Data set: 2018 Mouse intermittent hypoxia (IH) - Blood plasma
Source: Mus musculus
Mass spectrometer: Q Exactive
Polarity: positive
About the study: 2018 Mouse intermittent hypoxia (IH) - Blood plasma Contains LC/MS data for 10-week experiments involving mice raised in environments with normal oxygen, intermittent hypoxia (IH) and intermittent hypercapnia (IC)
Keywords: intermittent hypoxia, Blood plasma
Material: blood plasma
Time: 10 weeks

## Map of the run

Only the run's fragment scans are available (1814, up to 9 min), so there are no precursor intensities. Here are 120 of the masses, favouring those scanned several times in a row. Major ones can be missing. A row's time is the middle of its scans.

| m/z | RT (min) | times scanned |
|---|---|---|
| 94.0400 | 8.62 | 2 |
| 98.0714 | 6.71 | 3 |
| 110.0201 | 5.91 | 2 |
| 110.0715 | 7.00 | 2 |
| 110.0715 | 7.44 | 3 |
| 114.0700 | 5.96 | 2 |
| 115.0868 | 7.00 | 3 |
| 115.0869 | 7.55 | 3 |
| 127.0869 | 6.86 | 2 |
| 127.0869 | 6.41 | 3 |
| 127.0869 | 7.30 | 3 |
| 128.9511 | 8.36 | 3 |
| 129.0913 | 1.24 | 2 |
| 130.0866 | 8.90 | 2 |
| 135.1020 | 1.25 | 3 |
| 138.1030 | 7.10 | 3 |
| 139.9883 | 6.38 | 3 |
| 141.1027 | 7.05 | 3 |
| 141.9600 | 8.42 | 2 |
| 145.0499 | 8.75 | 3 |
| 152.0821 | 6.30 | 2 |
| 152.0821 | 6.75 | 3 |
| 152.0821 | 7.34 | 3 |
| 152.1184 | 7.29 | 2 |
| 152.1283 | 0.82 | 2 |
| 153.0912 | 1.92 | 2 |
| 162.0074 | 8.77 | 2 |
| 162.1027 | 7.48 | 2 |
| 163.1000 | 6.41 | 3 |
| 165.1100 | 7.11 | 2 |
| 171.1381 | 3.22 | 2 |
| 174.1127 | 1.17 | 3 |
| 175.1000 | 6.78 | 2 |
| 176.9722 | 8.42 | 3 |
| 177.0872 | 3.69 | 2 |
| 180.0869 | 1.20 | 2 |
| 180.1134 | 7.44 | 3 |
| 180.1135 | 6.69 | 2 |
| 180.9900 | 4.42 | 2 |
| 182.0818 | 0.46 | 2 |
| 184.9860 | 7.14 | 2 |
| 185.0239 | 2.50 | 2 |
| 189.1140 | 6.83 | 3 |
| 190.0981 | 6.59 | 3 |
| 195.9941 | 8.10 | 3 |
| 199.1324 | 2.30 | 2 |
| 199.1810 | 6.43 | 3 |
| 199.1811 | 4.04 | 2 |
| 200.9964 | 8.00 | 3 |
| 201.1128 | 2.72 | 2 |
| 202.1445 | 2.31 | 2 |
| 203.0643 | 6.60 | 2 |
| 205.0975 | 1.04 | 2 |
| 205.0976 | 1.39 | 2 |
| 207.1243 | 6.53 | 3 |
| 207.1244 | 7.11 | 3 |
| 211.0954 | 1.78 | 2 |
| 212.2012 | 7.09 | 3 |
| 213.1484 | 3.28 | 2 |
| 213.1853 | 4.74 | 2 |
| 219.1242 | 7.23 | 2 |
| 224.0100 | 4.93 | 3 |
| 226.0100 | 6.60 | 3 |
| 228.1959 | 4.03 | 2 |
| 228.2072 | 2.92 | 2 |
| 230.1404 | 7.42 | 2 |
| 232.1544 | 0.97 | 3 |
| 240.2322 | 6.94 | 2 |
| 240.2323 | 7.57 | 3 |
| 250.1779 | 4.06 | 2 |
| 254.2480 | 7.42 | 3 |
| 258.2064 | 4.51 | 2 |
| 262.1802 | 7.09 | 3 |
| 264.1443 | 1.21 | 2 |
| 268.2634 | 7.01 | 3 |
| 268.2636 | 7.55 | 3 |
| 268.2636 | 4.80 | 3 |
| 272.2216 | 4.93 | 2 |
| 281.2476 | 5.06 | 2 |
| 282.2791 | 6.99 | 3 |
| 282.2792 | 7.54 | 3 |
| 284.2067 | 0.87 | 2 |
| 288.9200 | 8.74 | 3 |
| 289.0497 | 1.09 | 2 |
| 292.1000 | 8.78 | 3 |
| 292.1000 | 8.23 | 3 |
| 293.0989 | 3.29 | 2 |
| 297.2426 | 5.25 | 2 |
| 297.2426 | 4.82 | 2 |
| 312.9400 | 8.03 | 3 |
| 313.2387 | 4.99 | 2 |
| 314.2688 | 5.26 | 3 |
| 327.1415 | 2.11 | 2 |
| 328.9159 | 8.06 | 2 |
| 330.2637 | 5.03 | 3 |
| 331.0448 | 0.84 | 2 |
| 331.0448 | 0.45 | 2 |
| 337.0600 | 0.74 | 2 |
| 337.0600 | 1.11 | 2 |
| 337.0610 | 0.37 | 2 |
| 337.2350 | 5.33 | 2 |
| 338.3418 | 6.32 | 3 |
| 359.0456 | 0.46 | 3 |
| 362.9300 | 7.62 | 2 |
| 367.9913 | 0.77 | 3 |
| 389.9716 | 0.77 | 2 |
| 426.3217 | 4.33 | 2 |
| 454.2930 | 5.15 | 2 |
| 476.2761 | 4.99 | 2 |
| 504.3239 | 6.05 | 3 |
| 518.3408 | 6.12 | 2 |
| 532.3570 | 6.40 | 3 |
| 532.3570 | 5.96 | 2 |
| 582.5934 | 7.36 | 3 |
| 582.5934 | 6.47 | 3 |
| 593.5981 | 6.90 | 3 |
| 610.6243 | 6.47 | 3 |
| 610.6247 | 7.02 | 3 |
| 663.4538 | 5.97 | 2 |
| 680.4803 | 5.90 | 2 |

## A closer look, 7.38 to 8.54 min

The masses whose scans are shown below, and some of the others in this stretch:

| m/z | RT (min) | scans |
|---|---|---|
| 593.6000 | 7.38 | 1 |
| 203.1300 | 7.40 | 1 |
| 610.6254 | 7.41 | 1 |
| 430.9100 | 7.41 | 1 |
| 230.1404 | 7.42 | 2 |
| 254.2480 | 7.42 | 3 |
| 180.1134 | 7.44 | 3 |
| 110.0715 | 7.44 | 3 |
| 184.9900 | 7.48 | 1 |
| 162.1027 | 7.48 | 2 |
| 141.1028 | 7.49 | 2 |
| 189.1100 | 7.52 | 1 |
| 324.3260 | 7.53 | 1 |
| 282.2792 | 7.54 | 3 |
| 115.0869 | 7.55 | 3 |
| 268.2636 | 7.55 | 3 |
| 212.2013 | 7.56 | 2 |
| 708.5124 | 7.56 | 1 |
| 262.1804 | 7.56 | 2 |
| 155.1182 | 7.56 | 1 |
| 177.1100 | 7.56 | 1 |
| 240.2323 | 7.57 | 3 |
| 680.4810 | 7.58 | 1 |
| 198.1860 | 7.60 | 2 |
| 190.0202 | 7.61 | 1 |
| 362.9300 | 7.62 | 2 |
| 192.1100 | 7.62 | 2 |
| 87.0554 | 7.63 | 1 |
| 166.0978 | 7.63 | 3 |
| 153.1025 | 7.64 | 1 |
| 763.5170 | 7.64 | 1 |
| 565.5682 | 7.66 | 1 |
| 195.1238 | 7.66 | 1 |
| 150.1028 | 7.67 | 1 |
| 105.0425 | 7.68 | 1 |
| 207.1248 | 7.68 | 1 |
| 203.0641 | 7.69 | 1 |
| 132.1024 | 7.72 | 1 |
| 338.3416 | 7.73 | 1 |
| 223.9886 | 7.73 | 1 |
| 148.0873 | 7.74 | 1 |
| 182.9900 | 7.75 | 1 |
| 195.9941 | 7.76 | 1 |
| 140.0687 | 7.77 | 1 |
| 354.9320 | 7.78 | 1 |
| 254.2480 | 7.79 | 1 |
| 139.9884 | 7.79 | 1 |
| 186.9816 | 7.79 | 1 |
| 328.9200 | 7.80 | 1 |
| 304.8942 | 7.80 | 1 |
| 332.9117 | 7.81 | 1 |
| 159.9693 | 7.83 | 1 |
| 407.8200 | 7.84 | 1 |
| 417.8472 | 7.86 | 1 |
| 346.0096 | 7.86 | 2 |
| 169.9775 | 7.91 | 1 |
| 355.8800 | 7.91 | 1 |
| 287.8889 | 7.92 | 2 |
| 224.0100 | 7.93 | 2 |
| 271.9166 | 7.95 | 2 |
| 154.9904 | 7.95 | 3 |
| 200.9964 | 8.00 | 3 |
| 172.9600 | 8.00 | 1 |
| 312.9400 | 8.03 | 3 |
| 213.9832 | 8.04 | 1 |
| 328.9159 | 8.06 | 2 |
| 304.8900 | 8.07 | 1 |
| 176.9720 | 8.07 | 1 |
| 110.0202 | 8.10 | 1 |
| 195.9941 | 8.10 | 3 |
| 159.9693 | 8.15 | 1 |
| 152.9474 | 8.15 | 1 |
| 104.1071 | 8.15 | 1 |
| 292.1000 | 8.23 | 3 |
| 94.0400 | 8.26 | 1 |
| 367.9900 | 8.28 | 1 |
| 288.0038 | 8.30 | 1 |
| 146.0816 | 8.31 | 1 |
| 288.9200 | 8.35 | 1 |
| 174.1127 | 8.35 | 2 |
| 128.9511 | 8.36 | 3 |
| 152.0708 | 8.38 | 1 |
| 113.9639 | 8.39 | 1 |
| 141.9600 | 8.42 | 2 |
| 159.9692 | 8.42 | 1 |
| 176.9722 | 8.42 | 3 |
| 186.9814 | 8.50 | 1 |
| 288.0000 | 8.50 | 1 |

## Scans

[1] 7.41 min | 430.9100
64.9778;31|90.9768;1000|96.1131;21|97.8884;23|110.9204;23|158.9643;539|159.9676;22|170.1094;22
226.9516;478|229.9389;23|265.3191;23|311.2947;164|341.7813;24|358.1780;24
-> Reads as salt cluster ion.

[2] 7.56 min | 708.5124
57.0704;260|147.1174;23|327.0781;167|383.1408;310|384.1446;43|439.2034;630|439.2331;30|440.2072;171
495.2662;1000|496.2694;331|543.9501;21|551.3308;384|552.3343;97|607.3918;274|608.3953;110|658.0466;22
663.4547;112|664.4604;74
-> Losses from the precursor: C2H7N to 663.4547. Fragments with one fitting formula: 57.0704 C4H9+. Formula candidates: C44H71NO4P+, score 0.16.

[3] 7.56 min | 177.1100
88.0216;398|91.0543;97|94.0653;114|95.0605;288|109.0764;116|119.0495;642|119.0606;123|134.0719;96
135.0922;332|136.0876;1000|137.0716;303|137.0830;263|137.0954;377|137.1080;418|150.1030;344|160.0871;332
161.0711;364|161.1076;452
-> Fragments with one fitting formula: 109.0764 C6H9N2+, 95.0605 C5H7N2+, 94.0653 C6H8N+.

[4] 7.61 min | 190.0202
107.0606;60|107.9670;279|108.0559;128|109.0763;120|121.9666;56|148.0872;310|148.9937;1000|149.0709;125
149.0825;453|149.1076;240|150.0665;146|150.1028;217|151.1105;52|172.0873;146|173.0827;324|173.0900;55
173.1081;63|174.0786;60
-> Not annotated.

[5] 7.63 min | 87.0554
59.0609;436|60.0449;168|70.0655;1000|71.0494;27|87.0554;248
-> Losses from the precursor: HCN to 60.0449, CO to 59.0609. C3H7N2O+; most likely C3H6N2O as [M+H]+. No structure assigned.

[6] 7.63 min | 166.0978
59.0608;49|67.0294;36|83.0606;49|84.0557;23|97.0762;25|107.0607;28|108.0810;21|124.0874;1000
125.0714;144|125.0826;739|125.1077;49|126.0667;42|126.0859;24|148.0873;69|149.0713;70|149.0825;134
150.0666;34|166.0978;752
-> Losses from the precursor: C2H2O to 124.0874. Peaks explained: 149.0713 C8H9N2O+, 148.0873 C8H10N3+, 125.0714 C6H9N2O+, 124.0874 C6H10N3+. C8H12N3O+; most likely C8H11N3O as [M+H]+. No structure assigned.
Possible structures for C8H11N3O [M+H]+ (probability):
0.09 N-(2,5-dimethylpyrimidin-4-yl)acetamide, CC(=O)Nc1nc(C)ncc1C (in silico)
0.04 CC(=O)Nc1cnc(C)nc1C (in silico)
0.04 CC(=O)Nc1nc(C)cnc1C (in silico)
0.83 none of these

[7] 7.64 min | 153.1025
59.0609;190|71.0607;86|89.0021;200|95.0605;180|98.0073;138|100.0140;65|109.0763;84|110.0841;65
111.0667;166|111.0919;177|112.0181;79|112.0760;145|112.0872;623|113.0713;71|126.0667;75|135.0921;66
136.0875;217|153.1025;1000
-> Losses from the precursor: H2O to 135.0921, C2H2O to 111.0919. Assigned product ions: 112.0760 C6H10NO+, 111.0919 C6H11N2+, 95.0605 C5H7N2+, 59.0609 C2H7N2+. Ion formula probably C8H13N2O+.

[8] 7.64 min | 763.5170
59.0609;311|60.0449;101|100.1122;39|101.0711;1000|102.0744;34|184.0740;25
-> Fragments with one fitting formula: 101.0711 C4H9N2O+, 60.0449 C2H6NO+, 59.0609 C2H7N2+.

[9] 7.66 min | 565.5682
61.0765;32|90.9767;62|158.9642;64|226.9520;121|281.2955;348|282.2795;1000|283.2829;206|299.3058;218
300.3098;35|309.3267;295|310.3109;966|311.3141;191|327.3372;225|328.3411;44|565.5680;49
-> [M+H]+ of C36H72N2O2; probably N-[2-(hexadecanoylamino)ethyl]octadecanamide, CCCCCCCCCCCCCCCCCC(=O)NCCNC(=O)CCCCCCCCCCCCCCC or a near isomer. Class: Fatty Acyls.

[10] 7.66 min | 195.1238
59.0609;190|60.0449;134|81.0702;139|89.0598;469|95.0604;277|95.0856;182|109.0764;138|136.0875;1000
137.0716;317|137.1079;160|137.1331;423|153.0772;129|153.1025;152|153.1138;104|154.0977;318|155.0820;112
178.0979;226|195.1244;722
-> Losses from the precursor: NH3 to 178.0979, C2H2O to 153.1138, C3H6 to 153.0772. Fragments with one fitting formula: 154.0977 C7H12N3O+, 137.0716 C7H9N2O+, 136.0875 C7H10N3+, 95.0604 C5H7N2+, 89.0598 C4H9O2+. Commonly read as 89.0598 (polyethylene glycol unit), though other structures fit.

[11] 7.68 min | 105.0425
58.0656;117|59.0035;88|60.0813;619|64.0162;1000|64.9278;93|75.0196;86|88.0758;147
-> Ion formula probably C4H6N2Na+. This ion alone may not settle the call.

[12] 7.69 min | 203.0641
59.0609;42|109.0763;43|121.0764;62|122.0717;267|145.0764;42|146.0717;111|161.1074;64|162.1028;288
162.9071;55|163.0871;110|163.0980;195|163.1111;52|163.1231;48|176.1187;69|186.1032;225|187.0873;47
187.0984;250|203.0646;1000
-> Fragments with one fitting formula: 145.0764 C9H9N2+, 59.0609 C2H7N2+.

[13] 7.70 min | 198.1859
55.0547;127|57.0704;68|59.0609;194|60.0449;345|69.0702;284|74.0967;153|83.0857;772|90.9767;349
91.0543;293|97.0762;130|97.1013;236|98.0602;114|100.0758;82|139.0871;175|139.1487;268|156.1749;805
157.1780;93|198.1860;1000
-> Losses from the precursor: C2H2O to 156.1749. Ion formula probably C12H24NO+.

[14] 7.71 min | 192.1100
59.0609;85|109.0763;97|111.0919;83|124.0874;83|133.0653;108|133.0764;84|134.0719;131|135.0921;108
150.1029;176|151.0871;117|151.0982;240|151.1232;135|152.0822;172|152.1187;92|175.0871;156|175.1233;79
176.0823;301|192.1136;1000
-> Fragments with one fitting formula: 152.1187 C8H14N3+, 124.0874 C6H10N3+, 111.0919 C6H11N2+, 109.0763 C6H9N2+, 59.0609 C2H7N2+.

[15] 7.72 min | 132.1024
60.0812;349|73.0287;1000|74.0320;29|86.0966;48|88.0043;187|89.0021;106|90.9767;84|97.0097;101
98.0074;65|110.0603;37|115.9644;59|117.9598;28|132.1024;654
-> Losses from the precursor: C3H9N to 73.0287. Fragment formulas: 86.0966 C5H12N+, 73.0287 C3H5O2+, 60.0812 C3H10N+. Tentatively 2-formyloxyethyl(trimethyl)azanium, C[N+](C)(C)CCOC=O (C6H14NO2, [M]+). Class: Organonitrogen compounds.
Possible structures for C6H14NO2 [M]+ (probability):
0.53 2-formyloxyethyl(trimethyl)azanium, C[N+](C)(C)CCOC=O
0.47 none of these

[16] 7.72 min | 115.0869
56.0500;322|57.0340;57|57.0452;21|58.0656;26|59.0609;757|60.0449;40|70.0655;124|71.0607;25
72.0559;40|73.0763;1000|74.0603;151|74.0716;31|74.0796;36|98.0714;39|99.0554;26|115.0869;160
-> Losses from the precursor: C2H2O to 73.0763, CH3NO to 70.0655. C5H11N2O+; most likely C5H10N2O as [M+H]+. No structure assigned.
Possible structures for C5H10N2O [M+H]+ (probability):
0.12 N-(1-aminopropylidene)acetamide, CCC(N)=NC(C)=O
0.05 N-ethanimidoyl-N-methylacetamide, CC(=N)N(C)C(C)=O
0.83 none of these

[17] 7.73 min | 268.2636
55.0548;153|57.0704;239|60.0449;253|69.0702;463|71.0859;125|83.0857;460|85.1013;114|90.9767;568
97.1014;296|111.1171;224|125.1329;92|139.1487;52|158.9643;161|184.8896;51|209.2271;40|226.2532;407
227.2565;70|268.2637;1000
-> Losses from the precursor: C2H2O to 226.2532. Fragments: 226.2532 C15H32N+, 97.1014 C7H13+, 83.0857 C6H11+, 69.0702 C5H9+. Ion formula probably C17H34NO+.
Possible structures for C17H33NO [M+H]+ (probability):
0.37 N-[(E)-pentadec-2-enyl]acetamide, CCCCCCCCCCCCC=CCNC(C)=O
0.63 none of these

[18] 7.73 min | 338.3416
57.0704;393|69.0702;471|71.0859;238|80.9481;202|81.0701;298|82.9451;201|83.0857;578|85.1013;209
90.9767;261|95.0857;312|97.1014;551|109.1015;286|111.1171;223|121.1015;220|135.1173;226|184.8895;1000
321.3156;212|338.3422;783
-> Losses from the precursor: NH3 to 321.3156. Composition C22H44NO+; not identified further.

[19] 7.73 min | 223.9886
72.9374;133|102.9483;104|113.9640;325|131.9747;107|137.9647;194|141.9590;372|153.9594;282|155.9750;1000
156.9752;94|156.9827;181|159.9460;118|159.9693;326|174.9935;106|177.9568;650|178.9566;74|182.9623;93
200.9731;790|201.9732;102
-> Reads as inorganic or metal-containing ion.

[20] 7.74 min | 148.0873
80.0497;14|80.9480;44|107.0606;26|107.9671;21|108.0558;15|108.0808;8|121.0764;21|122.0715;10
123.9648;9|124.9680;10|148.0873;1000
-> Losses from the precursor: HCN to 121.0764. Ion formula probably C8H10N3+.

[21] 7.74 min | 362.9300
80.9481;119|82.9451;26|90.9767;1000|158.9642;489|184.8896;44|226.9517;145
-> Reads as salt cluster ion.

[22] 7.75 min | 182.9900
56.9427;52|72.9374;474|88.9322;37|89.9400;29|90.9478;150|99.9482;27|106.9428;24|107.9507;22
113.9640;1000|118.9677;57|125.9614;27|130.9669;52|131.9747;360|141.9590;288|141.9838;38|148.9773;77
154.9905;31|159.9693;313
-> Reads as inorganic or metal-containing ion.

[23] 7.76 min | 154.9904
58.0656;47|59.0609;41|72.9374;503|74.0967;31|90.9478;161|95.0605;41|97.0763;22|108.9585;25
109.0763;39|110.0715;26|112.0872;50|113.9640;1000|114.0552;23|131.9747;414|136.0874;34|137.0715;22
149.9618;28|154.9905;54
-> Reads as inorganic or metal-containing ion.

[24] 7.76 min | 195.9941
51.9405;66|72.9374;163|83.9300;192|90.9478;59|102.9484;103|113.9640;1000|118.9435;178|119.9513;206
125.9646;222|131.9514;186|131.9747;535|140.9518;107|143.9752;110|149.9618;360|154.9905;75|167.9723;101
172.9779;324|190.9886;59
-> Reads as inorganic or metal-containing ion.

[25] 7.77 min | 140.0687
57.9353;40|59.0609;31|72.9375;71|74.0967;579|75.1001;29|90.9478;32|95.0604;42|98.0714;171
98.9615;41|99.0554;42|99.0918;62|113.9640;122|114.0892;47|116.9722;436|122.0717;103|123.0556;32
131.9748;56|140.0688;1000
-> Fragments with one fitting formula: 99.0554 C4H7N2O+, 98.0714 C4H8N3+, 95.0604 C5H7N2+, 59.0609 C2H7N2+.

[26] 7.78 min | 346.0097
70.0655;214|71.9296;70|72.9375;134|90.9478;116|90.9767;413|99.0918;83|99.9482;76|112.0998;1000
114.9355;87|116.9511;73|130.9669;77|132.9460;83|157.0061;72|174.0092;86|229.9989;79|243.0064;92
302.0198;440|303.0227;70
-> Reads as iron adduct ion (FeC10H14N2O8+).

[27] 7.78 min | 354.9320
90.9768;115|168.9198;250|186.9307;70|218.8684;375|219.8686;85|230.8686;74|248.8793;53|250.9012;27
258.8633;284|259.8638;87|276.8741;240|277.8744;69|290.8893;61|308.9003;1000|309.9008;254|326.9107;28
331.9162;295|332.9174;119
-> Reads as inorganic or metal-containing ion.

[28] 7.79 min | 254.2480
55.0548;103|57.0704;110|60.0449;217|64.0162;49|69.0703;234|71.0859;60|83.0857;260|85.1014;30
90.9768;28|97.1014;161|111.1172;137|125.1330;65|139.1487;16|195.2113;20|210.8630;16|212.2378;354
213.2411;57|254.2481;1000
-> Losses from the precursor: C2H2O to 212.2378. C16H32NO+; most likely C16H31NO as [M+H]+. No structure assigned.

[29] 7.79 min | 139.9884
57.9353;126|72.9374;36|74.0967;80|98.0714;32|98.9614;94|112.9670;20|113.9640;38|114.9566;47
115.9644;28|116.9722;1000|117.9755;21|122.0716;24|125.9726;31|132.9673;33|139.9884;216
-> Reads as inorganic or metal-containing ion.

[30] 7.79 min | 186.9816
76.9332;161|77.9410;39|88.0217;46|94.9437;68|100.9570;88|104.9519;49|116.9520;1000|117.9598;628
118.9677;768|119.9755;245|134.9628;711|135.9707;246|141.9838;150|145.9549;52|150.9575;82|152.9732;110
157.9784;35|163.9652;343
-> Reads as inorganic or metal-containing ion.

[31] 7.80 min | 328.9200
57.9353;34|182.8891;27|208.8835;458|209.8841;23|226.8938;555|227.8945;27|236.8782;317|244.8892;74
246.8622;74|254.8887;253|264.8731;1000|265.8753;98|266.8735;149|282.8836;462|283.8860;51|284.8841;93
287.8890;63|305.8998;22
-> Reads as inorganic or metal-containing ion.

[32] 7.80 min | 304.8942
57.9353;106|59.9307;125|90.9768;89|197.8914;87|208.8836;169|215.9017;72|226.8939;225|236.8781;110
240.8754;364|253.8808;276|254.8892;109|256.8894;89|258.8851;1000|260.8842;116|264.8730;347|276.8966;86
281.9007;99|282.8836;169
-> Reads as inorganic or metal-containing ion.

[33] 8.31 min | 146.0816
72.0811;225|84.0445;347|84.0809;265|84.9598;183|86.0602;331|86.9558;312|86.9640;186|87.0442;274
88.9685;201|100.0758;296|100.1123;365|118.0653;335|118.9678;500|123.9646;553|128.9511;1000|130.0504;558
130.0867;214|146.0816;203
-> Losses from the precursor: CH2O2 to 100.0758, C2H4O2 to 86.0602, C2H2O3 to 72.0811. C6H12NO3+; most likely C6H11NO3 as [M+H]+. No structure assigned.

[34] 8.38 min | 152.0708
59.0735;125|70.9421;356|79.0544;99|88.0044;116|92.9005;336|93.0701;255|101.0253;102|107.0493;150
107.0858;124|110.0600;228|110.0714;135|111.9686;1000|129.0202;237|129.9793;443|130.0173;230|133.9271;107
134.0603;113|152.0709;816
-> Losses from the precursor: H2O to 134.0603, C2H2O to 110.0600, CH3NO to 107.0493. Composition C8H10NO2+; not identified further.

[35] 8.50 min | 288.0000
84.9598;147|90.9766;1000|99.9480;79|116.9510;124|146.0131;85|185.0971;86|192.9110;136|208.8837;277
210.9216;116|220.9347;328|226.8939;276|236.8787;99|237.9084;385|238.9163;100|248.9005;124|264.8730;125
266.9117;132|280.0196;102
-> Reads as inorganic or metal-containing ion.

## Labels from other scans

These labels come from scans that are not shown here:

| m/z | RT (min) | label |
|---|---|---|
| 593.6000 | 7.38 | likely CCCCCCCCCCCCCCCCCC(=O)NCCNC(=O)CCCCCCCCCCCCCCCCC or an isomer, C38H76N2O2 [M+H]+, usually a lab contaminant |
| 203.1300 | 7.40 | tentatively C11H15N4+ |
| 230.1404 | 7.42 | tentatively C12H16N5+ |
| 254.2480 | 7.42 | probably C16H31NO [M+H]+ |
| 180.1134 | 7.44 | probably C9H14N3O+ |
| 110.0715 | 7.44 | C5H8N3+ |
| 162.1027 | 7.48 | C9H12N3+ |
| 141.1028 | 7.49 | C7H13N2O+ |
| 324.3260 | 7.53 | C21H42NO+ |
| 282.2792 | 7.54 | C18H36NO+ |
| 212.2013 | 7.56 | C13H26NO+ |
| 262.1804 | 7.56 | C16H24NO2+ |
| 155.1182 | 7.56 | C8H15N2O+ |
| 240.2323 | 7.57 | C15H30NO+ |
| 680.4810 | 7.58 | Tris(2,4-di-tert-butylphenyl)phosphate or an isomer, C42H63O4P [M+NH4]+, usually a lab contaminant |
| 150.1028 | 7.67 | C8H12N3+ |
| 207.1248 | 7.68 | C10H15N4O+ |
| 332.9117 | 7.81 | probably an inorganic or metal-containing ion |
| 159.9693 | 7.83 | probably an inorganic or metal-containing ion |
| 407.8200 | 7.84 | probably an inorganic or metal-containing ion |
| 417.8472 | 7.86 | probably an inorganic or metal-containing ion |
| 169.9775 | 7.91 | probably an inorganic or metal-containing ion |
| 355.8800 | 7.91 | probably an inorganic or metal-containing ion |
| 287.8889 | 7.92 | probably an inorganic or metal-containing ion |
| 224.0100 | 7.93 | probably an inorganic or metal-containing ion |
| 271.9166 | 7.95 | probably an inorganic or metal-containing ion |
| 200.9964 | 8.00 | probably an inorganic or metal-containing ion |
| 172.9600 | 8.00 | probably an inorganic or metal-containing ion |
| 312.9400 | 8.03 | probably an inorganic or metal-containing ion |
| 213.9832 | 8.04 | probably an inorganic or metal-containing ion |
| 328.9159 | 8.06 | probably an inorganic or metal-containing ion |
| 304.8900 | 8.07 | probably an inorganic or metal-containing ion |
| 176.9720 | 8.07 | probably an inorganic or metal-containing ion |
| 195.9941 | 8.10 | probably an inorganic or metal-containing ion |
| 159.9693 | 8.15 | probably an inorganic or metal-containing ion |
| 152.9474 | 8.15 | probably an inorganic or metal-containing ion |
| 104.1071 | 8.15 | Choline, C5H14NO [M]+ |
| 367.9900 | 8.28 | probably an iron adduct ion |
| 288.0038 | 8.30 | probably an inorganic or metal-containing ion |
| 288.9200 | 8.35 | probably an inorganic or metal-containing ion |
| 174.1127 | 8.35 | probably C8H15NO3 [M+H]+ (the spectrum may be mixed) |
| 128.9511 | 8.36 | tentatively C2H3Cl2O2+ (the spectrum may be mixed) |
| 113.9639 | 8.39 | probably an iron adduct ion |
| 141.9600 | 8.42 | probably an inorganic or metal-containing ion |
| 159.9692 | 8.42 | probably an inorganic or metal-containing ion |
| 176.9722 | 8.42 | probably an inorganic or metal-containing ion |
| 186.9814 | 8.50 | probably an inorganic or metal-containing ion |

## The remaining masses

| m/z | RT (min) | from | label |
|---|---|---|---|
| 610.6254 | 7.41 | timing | probably [M+NH4]+ of the molecule that gives 593.6000 (C38H76N2O2), usually a lab contaminant |
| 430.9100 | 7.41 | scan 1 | probably a salt cluster ion |
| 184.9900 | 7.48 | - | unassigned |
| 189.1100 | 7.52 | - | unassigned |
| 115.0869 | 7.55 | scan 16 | probably C5H10N2O [M+H]+ |
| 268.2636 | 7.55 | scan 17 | tentatively C17H34NO+ |
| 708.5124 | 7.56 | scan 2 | unassigned |
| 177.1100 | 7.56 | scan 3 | unassigned |
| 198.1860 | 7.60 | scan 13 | tentatively C12H24NO+ |
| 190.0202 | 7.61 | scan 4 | unassigned |
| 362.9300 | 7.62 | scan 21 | probably a salt cluster ion |
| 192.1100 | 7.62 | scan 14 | unassigned |
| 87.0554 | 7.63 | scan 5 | probably C3H6N2O [M+H]+ |
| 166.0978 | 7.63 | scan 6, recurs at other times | probably C8H11N3O [M+H]+ (perhaps background, or a peak's tail) |
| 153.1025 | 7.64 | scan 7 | tentatively C8H13N2O+ |
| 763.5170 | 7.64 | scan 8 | unassigned |
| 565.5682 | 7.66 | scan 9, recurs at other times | likely N-[2-(hexadecanoylamino)ethyl]octadecanamide or an isomer, C36H72N2O2 [M+H]+, usually a lab contaminant (perhaps background, or a peak's tail) |
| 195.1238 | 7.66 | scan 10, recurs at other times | unassigned (perhaps background, or a peak's tail) |
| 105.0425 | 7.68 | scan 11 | tentatively C4H6N2Na+ |
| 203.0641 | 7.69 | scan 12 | unassigned |
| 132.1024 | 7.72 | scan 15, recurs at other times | tentatively 2-formyloxyethyl(trimethyl)azanium, C6H14NO2 [M]+ (perhaps background, or a peak's tail) |
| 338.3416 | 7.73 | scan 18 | C22H44NO+ |
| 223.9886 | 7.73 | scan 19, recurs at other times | probably an inorganic or metal-containing ion (perhaps background, or a peak's tail) |
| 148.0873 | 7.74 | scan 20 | tentatively C8H10N3+ |
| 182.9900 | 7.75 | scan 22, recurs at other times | probably an inorganic or metal-containing ion (perhaps background, or a peak's tail) |
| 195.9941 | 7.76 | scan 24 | probably an inorganic or metal-containing ion |
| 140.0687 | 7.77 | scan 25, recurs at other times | unassigned (perhaps background, or a peak's tail) |
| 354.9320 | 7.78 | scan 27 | probably an inorganic or metal-containing ion |
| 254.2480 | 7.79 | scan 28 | probably C16H31NO [M+H]+ |
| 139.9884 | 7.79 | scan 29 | probably an inorganic or metal-containing ion |
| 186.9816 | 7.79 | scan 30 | probably an inorganic or metal-containing ion |
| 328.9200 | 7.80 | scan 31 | probably an inorganic or metal-containing ion |
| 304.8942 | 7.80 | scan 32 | probably an inorganic or metal-containing ion |
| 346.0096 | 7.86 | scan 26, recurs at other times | probably an iron adduct ion (perhaps background, or a peak's tail) |
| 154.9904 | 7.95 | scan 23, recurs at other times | probably an inorganic or metal-containing ion (perhaps background, or a peak's tail) |
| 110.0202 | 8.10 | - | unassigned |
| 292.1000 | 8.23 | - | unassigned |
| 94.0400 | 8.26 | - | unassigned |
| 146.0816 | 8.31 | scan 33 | probably C6H11NO3 [M+H]+ |
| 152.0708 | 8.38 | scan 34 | probably C8H10NO2+ |
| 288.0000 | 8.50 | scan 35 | probably an inorganic or metal-containing ion |

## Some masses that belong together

- At 7.38 min, 2 masses probably come from one molecule, likely CCCCCCCCCCCCCCCCCC(=O)NCCNC(=O)CCCCCCCCCCCCCCCCC or an isomer (C38H76N2O2), usually a lab contaminant: 593.6000 [M+H]+ and 610.6254 [M+NH4]+.